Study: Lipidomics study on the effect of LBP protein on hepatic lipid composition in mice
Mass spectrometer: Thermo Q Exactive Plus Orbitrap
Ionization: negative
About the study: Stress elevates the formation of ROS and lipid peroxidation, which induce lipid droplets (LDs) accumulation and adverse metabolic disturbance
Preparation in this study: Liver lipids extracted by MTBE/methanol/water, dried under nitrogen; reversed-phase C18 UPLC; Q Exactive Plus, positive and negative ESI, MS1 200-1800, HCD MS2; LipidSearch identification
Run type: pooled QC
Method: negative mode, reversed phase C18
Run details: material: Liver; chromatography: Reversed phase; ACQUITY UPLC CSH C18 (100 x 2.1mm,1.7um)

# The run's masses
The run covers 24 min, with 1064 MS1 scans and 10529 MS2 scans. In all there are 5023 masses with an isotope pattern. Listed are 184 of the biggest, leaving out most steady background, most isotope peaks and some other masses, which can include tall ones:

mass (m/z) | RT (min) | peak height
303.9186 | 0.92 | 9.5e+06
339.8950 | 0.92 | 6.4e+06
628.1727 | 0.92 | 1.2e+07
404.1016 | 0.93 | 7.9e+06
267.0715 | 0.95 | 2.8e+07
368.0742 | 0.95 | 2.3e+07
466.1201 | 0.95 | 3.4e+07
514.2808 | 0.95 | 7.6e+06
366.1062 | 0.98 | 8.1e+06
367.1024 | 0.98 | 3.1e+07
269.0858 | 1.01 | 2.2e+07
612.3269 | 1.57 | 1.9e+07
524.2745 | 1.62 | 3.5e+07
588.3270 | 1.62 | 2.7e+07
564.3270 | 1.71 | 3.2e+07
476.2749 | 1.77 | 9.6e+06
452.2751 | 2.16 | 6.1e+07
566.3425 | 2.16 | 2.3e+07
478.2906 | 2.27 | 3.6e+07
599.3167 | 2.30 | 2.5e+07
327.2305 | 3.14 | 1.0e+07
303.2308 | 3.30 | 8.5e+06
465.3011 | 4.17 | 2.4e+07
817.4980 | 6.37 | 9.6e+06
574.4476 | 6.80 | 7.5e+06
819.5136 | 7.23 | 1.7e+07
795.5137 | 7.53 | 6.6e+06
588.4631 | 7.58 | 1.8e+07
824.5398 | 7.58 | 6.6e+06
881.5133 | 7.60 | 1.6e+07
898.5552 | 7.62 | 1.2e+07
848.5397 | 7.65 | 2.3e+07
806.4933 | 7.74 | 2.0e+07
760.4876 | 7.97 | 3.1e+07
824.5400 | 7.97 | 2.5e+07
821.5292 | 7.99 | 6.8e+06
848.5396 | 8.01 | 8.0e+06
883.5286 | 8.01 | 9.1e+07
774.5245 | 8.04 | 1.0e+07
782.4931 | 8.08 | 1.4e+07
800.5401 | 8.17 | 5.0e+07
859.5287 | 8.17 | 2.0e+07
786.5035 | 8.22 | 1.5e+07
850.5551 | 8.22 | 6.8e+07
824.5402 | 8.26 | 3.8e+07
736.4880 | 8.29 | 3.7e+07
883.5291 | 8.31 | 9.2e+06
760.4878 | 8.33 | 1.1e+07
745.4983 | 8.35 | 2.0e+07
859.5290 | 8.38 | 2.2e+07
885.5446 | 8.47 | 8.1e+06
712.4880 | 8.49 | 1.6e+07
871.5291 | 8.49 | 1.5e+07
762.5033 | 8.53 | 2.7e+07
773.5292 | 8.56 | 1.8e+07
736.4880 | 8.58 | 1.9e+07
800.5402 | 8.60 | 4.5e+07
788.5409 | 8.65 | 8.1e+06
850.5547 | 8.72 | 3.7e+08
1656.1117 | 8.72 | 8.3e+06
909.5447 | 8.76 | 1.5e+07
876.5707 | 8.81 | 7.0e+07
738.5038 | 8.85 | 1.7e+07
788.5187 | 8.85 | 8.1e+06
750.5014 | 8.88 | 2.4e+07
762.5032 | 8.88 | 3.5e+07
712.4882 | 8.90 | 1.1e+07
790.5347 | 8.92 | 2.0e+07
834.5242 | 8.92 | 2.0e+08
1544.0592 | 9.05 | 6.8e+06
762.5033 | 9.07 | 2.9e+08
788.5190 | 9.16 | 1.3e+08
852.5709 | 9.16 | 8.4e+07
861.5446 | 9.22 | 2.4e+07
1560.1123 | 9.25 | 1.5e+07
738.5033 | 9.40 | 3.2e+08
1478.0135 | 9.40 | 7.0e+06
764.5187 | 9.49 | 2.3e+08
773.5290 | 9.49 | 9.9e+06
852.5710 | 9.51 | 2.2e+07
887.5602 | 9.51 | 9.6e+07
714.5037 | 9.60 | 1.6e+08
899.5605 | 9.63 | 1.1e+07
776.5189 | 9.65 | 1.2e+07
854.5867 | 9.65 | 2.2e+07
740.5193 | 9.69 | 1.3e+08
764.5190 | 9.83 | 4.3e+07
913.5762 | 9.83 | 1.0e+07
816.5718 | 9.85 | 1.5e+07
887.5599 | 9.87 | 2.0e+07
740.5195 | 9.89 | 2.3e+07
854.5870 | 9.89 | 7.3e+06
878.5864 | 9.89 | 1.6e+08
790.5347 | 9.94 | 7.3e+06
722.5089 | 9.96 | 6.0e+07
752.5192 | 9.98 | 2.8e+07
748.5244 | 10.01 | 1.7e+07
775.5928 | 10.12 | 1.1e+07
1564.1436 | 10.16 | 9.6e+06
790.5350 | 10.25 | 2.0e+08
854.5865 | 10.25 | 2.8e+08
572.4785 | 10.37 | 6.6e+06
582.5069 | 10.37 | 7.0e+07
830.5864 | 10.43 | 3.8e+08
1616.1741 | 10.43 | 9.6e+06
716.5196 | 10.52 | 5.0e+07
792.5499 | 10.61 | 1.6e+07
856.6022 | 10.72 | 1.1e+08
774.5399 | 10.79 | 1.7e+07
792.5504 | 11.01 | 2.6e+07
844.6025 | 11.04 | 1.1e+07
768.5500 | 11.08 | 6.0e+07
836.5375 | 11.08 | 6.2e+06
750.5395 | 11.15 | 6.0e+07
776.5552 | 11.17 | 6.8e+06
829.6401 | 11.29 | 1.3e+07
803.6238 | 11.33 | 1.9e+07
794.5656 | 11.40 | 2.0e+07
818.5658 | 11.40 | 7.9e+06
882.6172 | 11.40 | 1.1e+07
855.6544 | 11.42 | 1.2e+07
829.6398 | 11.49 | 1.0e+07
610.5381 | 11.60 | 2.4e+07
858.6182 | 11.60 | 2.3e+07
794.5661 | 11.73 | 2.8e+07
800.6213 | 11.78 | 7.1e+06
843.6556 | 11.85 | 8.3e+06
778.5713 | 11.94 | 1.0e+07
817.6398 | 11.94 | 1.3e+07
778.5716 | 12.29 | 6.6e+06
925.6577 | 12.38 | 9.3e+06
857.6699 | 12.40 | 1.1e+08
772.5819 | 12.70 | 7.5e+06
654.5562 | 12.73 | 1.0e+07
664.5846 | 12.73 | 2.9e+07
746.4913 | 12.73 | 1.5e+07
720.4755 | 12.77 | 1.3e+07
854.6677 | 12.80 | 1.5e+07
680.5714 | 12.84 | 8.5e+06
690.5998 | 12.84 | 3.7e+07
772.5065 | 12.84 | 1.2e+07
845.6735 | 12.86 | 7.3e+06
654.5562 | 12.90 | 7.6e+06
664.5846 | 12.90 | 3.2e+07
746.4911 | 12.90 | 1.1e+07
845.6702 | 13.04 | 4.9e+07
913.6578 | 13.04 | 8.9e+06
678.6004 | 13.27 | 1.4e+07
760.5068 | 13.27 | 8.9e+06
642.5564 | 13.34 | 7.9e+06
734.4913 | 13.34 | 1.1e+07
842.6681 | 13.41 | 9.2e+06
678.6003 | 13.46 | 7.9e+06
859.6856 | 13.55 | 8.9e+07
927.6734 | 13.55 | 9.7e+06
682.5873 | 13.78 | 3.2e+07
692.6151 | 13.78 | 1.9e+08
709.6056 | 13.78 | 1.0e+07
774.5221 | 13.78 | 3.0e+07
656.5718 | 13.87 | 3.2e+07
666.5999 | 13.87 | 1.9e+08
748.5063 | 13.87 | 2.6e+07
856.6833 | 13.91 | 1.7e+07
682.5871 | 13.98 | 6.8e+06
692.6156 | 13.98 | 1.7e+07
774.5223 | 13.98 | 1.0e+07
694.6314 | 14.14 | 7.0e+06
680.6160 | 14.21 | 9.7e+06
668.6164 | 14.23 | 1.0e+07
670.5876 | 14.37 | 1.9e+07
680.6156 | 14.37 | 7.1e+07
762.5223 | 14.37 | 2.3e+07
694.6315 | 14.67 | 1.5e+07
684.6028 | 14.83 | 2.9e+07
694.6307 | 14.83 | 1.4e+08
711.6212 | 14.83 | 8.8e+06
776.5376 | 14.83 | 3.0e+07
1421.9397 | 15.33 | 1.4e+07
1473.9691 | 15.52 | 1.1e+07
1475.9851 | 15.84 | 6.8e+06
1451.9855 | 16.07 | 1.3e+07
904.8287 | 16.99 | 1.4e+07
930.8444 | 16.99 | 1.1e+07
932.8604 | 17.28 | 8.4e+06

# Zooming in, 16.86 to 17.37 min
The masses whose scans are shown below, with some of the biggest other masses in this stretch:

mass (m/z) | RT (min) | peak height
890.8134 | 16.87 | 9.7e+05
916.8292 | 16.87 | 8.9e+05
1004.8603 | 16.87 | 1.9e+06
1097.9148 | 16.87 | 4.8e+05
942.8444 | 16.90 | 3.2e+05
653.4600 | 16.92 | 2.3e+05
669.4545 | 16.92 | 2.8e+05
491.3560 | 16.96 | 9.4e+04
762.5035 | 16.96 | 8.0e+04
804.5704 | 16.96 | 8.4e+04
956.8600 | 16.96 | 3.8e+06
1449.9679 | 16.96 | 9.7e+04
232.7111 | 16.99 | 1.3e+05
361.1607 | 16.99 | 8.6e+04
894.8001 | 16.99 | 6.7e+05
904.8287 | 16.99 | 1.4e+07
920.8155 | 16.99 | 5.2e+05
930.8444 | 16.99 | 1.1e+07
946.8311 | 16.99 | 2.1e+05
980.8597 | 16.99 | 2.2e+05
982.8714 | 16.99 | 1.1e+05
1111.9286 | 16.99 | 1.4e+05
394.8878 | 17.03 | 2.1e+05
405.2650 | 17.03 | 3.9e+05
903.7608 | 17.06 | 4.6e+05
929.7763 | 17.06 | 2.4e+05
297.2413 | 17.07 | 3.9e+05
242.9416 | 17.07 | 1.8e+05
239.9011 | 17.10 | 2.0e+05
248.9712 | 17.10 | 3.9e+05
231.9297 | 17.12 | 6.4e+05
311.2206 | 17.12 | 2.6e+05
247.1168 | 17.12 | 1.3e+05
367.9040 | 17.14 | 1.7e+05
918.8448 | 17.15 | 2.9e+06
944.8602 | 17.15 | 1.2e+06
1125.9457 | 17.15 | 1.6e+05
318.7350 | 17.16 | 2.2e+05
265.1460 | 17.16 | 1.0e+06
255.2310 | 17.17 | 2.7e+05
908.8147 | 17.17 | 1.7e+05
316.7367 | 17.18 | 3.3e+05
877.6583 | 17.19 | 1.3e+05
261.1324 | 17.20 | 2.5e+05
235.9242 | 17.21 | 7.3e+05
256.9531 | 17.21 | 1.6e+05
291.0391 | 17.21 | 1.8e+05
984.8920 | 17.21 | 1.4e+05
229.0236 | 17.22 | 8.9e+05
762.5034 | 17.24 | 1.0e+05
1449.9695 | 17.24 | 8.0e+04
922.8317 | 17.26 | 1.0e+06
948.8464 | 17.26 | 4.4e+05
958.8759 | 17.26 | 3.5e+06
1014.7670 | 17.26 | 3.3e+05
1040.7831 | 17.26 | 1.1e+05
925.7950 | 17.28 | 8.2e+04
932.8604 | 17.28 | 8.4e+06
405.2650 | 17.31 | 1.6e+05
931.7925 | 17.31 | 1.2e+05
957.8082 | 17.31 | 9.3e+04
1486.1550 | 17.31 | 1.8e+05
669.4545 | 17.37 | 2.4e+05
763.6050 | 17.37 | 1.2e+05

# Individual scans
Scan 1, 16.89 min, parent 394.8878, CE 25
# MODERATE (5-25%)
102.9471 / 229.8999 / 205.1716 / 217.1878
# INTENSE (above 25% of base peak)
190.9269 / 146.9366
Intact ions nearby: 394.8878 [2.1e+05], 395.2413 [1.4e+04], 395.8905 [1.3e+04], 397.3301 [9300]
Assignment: Likely inorganic or metal-containing ion.

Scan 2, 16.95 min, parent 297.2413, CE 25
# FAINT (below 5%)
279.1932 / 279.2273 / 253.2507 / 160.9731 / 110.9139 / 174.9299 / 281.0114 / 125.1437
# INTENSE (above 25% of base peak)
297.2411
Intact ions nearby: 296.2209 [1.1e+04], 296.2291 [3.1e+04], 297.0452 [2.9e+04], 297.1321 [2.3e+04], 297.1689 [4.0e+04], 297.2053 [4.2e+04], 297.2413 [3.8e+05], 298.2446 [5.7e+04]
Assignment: Ion formula probably C18H33O3-.

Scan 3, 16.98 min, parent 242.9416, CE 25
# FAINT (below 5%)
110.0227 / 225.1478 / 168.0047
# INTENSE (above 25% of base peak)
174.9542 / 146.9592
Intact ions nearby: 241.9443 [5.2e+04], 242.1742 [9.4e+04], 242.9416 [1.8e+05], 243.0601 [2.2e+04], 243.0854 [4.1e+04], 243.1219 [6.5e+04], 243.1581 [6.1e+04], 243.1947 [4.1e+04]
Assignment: Likely inorganic or metal-containing ion. A better scan would help confirm this. The spectrum may be mixed.

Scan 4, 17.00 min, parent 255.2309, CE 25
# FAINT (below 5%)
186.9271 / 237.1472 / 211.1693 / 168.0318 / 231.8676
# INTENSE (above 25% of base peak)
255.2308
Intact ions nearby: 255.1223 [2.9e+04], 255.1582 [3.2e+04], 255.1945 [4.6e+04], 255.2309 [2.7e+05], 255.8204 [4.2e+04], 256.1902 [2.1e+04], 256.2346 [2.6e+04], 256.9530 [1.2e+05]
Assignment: Ion formula C16H31O2-; adduct and structure open. A better scan would help confirm this.

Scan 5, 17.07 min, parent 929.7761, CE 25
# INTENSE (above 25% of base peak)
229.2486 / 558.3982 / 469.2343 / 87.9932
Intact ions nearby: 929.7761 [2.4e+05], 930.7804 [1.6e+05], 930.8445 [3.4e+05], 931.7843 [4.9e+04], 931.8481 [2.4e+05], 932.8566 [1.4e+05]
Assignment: Ion formula C58H105O8-; adduct and structure open. Much of the strong signal is not assigned to this ion.

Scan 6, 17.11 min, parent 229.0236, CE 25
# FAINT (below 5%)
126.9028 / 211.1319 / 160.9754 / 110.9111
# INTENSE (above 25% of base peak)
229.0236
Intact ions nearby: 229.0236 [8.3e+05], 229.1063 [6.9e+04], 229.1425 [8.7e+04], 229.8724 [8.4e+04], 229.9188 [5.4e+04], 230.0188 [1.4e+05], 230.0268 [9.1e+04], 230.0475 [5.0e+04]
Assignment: Likely inorganic or metal-containing ion. A better scan would help confirm this.

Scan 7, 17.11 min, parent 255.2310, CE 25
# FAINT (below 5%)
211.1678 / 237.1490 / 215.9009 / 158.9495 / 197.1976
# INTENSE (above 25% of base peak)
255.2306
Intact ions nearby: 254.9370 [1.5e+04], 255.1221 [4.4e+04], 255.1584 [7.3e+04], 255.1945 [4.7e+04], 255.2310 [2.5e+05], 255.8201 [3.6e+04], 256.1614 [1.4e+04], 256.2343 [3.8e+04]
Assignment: Ion formula probably C16H31O2-.

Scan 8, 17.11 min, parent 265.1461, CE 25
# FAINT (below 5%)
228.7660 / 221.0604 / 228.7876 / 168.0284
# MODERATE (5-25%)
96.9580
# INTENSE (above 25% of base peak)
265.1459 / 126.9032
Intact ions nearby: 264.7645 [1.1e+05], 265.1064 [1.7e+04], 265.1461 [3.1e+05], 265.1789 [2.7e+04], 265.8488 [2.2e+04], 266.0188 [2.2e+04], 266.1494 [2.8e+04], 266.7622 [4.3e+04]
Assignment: Ion formula probably C12H25O4S-.

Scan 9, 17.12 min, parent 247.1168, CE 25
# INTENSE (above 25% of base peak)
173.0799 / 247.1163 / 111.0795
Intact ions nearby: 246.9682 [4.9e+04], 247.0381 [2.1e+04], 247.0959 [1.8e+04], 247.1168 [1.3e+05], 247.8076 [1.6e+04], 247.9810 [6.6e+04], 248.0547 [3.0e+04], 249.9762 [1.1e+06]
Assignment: Ion formula C11H19O6-; adduct and structure open. Likely class: Hydroxy acids and derivatives.
Fragment ions: 173.0799: C8H13O4- (loss of C3H6O2) | 247.1163: C11H19O6- (precursor)

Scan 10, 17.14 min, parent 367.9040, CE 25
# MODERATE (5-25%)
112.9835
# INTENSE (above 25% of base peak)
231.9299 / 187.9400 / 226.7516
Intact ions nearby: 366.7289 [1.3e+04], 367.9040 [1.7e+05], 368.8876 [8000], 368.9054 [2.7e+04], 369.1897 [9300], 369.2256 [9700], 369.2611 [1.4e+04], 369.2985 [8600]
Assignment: Likely inorganic or metal-containing ion.

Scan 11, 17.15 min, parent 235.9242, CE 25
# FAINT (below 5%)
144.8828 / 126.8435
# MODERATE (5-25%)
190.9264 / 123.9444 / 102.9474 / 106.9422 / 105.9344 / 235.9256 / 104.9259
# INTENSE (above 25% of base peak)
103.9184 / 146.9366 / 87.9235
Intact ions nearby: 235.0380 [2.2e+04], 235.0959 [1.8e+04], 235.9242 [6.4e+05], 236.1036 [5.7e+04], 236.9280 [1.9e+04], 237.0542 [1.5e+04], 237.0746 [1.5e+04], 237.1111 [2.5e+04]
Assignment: Likely inorganic or metal-containing ion.

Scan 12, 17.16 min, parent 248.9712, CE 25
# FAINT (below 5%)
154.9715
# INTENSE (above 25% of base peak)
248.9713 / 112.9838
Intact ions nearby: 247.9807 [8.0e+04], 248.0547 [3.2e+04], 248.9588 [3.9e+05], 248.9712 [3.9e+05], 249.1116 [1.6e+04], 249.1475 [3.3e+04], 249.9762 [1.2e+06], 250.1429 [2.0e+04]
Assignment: Likely inorganic or metal-containing ion. A better scan would help confirm this. The spectrum may be mixed.

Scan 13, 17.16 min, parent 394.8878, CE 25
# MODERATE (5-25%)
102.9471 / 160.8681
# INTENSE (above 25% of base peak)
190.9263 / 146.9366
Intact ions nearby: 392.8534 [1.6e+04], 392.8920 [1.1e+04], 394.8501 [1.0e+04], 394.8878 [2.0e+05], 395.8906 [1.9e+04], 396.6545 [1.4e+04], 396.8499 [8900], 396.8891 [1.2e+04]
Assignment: Likely inorganic or metal-containing ion. A better scan would help confirm this.

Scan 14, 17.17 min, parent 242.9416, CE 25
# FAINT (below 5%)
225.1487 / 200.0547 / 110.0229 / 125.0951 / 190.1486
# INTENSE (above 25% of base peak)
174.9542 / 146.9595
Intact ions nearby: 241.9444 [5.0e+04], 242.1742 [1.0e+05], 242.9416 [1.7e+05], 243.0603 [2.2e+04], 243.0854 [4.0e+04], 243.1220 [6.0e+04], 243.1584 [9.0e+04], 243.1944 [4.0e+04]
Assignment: Likely inorganic or metal-containing ion. A better scan would help confirm this. The spectrum may be mixed.

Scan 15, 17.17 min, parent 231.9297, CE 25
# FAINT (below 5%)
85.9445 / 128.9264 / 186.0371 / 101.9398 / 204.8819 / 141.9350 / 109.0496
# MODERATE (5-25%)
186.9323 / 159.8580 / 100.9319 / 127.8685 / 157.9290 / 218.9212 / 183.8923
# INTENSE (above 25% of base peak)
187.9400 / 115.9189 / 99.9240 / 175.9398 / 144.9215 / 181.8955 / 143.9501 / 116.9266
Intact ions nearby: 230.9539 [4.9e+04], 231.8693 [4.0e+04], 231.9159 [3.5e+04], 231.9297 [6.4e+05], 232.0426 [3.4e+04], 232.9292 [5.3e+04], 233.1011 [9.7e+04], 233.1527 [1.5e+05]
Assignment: Likely inorganic or metal-containing ion.

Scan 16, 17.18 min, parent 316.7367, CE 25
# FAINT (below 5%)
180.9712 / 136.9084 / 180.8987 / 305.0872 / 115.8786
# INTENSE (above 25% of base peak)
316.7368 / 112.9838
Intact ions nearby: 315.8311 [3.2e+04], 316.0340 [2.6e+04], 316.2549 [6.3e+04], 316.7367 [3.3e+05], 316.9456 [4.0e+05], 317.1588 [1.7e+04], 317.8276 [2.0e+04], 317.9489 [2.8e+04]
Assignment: Likely inorganic or metal-containing ion. The spectrum may be mixed.

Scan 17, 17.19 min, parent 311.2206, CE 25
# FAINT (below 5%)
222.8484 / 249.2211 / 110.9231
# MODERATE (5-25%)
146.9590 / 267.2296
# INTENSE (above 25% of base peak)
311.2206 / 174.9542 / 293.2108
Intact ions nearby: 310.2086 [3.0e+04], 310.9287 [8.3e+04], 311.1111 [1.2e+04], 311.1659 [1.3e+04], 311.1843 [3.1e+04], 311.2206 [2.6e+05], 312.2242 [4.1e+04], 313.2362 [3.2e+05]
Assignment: Ion formula probably C18H31O4-.

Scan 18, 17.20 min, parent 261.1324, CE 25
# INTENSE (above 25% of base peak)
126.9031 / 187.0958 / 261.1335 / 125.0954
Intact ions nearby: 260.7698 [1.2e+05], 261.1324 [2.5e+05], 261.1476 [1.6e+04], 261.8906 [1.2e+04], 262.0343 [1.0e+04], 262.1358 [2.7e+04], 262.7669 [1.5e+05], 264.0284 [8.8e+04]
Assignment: Ion formula probably C12H21O6-. A better scan would help confirm this.
Fragment ions: 125.0954: C8H13O- (loss of C4H8O5) | 187.0958: C9H15O4- (loss of C3H6O2) | 261.1335: C12H21O6- (precursor)

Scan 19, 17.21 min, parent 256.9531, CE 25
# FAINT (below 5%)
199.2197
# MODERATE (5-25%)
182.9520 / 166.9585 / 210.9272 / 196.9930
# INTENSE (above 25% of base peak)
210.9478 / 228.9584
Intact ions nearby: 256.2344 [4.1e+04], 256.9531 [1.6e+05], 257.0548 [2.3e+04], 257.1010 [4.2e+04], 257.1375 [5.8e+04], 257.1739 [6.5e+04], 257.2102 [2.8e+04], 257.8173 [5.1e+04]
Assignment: Likely inorganic or metal-containing ion. The spectrum may be mixed.

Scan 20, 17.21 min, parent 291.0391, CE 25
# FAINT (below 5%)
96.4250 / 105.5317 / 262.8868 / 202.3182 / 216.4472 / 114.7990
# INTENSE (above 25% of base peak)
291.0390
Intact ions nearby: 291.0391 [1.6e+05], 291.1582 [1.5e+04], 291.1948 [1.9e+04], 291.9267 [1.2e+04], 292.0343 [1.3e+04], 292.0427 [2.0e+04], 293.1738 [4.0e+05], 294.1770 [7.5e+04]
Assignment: Likely inorganic or metal-containing ion. A better scan would help confirm this.

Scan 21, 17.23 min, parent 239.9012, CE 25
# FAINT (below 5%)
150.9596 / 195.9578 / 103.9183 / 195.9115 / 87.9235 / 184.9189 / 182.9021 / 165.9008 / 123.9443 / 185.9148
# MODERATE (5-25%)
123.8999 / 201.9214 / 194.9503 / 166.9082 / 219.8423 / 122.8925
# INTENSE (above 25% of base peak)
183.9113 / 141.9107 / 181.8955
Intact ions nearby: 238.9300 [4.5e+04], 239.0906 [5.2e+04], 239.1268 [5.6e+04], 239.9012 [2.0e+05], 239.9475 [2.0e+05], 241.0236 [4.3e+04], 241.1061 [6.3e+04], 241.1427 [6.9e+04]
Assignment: Likely inorganic or metal-containing ion. The spectrum may be mixed.

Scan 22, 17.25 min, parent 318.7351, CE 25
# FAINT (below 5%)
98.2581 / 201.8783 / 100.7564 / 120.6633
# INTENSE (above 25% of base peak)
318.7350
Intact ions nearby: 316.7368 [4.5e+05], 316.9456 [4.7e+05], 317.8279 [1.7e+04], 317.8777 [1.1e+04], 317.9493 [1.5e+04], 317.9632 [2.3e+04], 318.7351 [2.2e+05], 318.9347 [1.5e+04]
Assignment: Likely inorganic or metal-containing ion. A better scan would help confirm this.

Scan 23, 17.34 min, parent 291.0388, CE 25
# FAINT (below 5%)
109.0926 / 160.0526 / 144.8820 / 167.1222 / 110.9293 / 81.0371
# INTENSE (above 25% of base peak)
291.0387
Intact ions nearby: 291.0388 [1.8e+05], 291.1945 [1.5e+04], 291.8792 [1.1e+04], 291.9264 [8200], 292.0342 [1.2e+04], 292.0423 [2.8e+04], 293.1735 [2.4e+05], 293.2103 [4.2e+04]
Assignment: Likely inorganic or metal-containing ion. A better scan would help confirm this.

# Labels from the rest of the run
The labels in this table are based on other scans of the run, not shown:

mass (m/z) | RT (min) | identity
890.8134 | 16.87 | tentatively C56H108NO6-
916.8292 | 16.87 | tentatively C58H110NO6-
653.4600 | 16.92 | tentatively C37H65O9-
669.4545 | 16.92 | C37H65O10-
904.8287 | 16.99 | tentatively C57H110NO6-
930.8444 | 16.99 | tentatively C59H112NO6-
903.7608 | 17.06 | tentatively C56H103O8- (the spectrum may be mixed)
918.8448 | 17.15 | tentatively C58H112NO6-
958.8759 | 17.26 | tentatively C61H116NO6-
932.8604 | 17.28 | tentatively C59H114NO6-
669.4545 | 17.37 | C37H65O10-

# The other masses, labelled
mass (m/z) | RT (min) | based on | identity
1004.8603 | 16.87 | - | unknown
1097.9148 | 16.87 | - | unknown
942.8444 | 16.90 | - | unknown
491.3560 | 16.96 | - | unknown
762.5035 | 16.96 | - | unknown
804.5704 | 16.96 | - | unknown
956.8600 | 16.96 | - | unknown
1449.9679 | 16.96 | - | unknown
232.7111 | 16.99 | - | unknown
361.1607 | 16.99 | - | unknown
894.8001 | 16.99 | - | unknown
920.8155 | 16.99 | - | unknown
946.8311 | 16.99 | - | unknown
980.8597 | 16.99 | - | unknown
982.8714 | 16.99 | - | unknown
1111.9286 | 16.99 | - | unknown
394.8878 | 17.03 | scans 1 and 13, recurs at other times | probably an inorganic or metal-containing ion (perhaps background, or a peak's tail)
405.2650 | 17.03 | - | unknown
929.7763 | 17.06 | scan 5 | probably C58H105O8- (the spectrum may be mixed)
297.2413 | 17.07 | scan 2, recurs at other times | tentatively C18H33O3- (perhaps background, or a peak's tail)
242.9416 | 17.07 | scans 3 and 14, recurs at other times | probably an inorganic or metal-containing ion (perhaps background, or a peak's tail)
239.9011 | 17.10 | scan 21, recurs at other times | probably an inorganic or metal-containing ion (perhaps background, or a peak's tail)
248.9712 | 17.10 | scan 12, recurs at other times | probably an inorganic or metal-containing ion (perhaps background, or a peak's tail)
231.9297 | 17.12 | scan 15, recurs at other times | probably an inorganic or metal-containing ion (perhaps background, or a peak's tail)
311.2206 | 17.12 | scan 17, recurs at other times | tentatively C18H31O4- (perhaps background, or a peak's tail)
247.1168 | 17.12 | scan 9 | C11H19O6-
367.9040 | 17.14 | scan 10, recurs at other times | probably an inorganic or metal-containing ion (perhaps background, or a peak's tail)
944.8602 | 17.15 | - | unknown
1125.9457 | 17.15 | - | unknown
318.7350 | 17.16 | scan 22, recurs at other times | probably an inorganic or metal-containing ion (perhaps background, or a peak's tail)
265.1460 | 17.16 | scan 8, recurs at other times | tentatively C12H25O4S- (perhaps background, or a peak's tail)
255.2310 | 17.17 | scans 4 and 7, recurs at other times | probably C16H31O2- (perhaps background, or a peak's tail)
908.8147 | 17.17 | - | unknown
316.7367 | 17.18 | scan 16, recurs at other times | probably an inorganic or metal-containing ion (perhaps background, or a peak's tail)
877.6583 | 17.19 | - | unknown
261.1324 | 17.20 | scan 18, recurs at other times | tentatively C12H21O6- (perhaps background, or a peak's tail)
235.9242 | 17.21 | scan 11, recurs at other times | probably an inorganic or metal-containing ion (perhaps background, or a peak's tail)
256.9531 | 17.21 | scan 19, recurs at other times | probably an inorganic or metal-containing ion (perhaps background, or a peak's tail)
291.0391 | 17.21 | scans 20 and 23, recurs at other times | probably an inorganic or metal-containing ion (perhaps background, or a peak's tail)
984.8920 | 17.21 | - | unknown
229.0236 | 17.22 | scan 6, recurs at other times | probably an inorganic or metal-containing ion (perhaps background, or a peak's tail)
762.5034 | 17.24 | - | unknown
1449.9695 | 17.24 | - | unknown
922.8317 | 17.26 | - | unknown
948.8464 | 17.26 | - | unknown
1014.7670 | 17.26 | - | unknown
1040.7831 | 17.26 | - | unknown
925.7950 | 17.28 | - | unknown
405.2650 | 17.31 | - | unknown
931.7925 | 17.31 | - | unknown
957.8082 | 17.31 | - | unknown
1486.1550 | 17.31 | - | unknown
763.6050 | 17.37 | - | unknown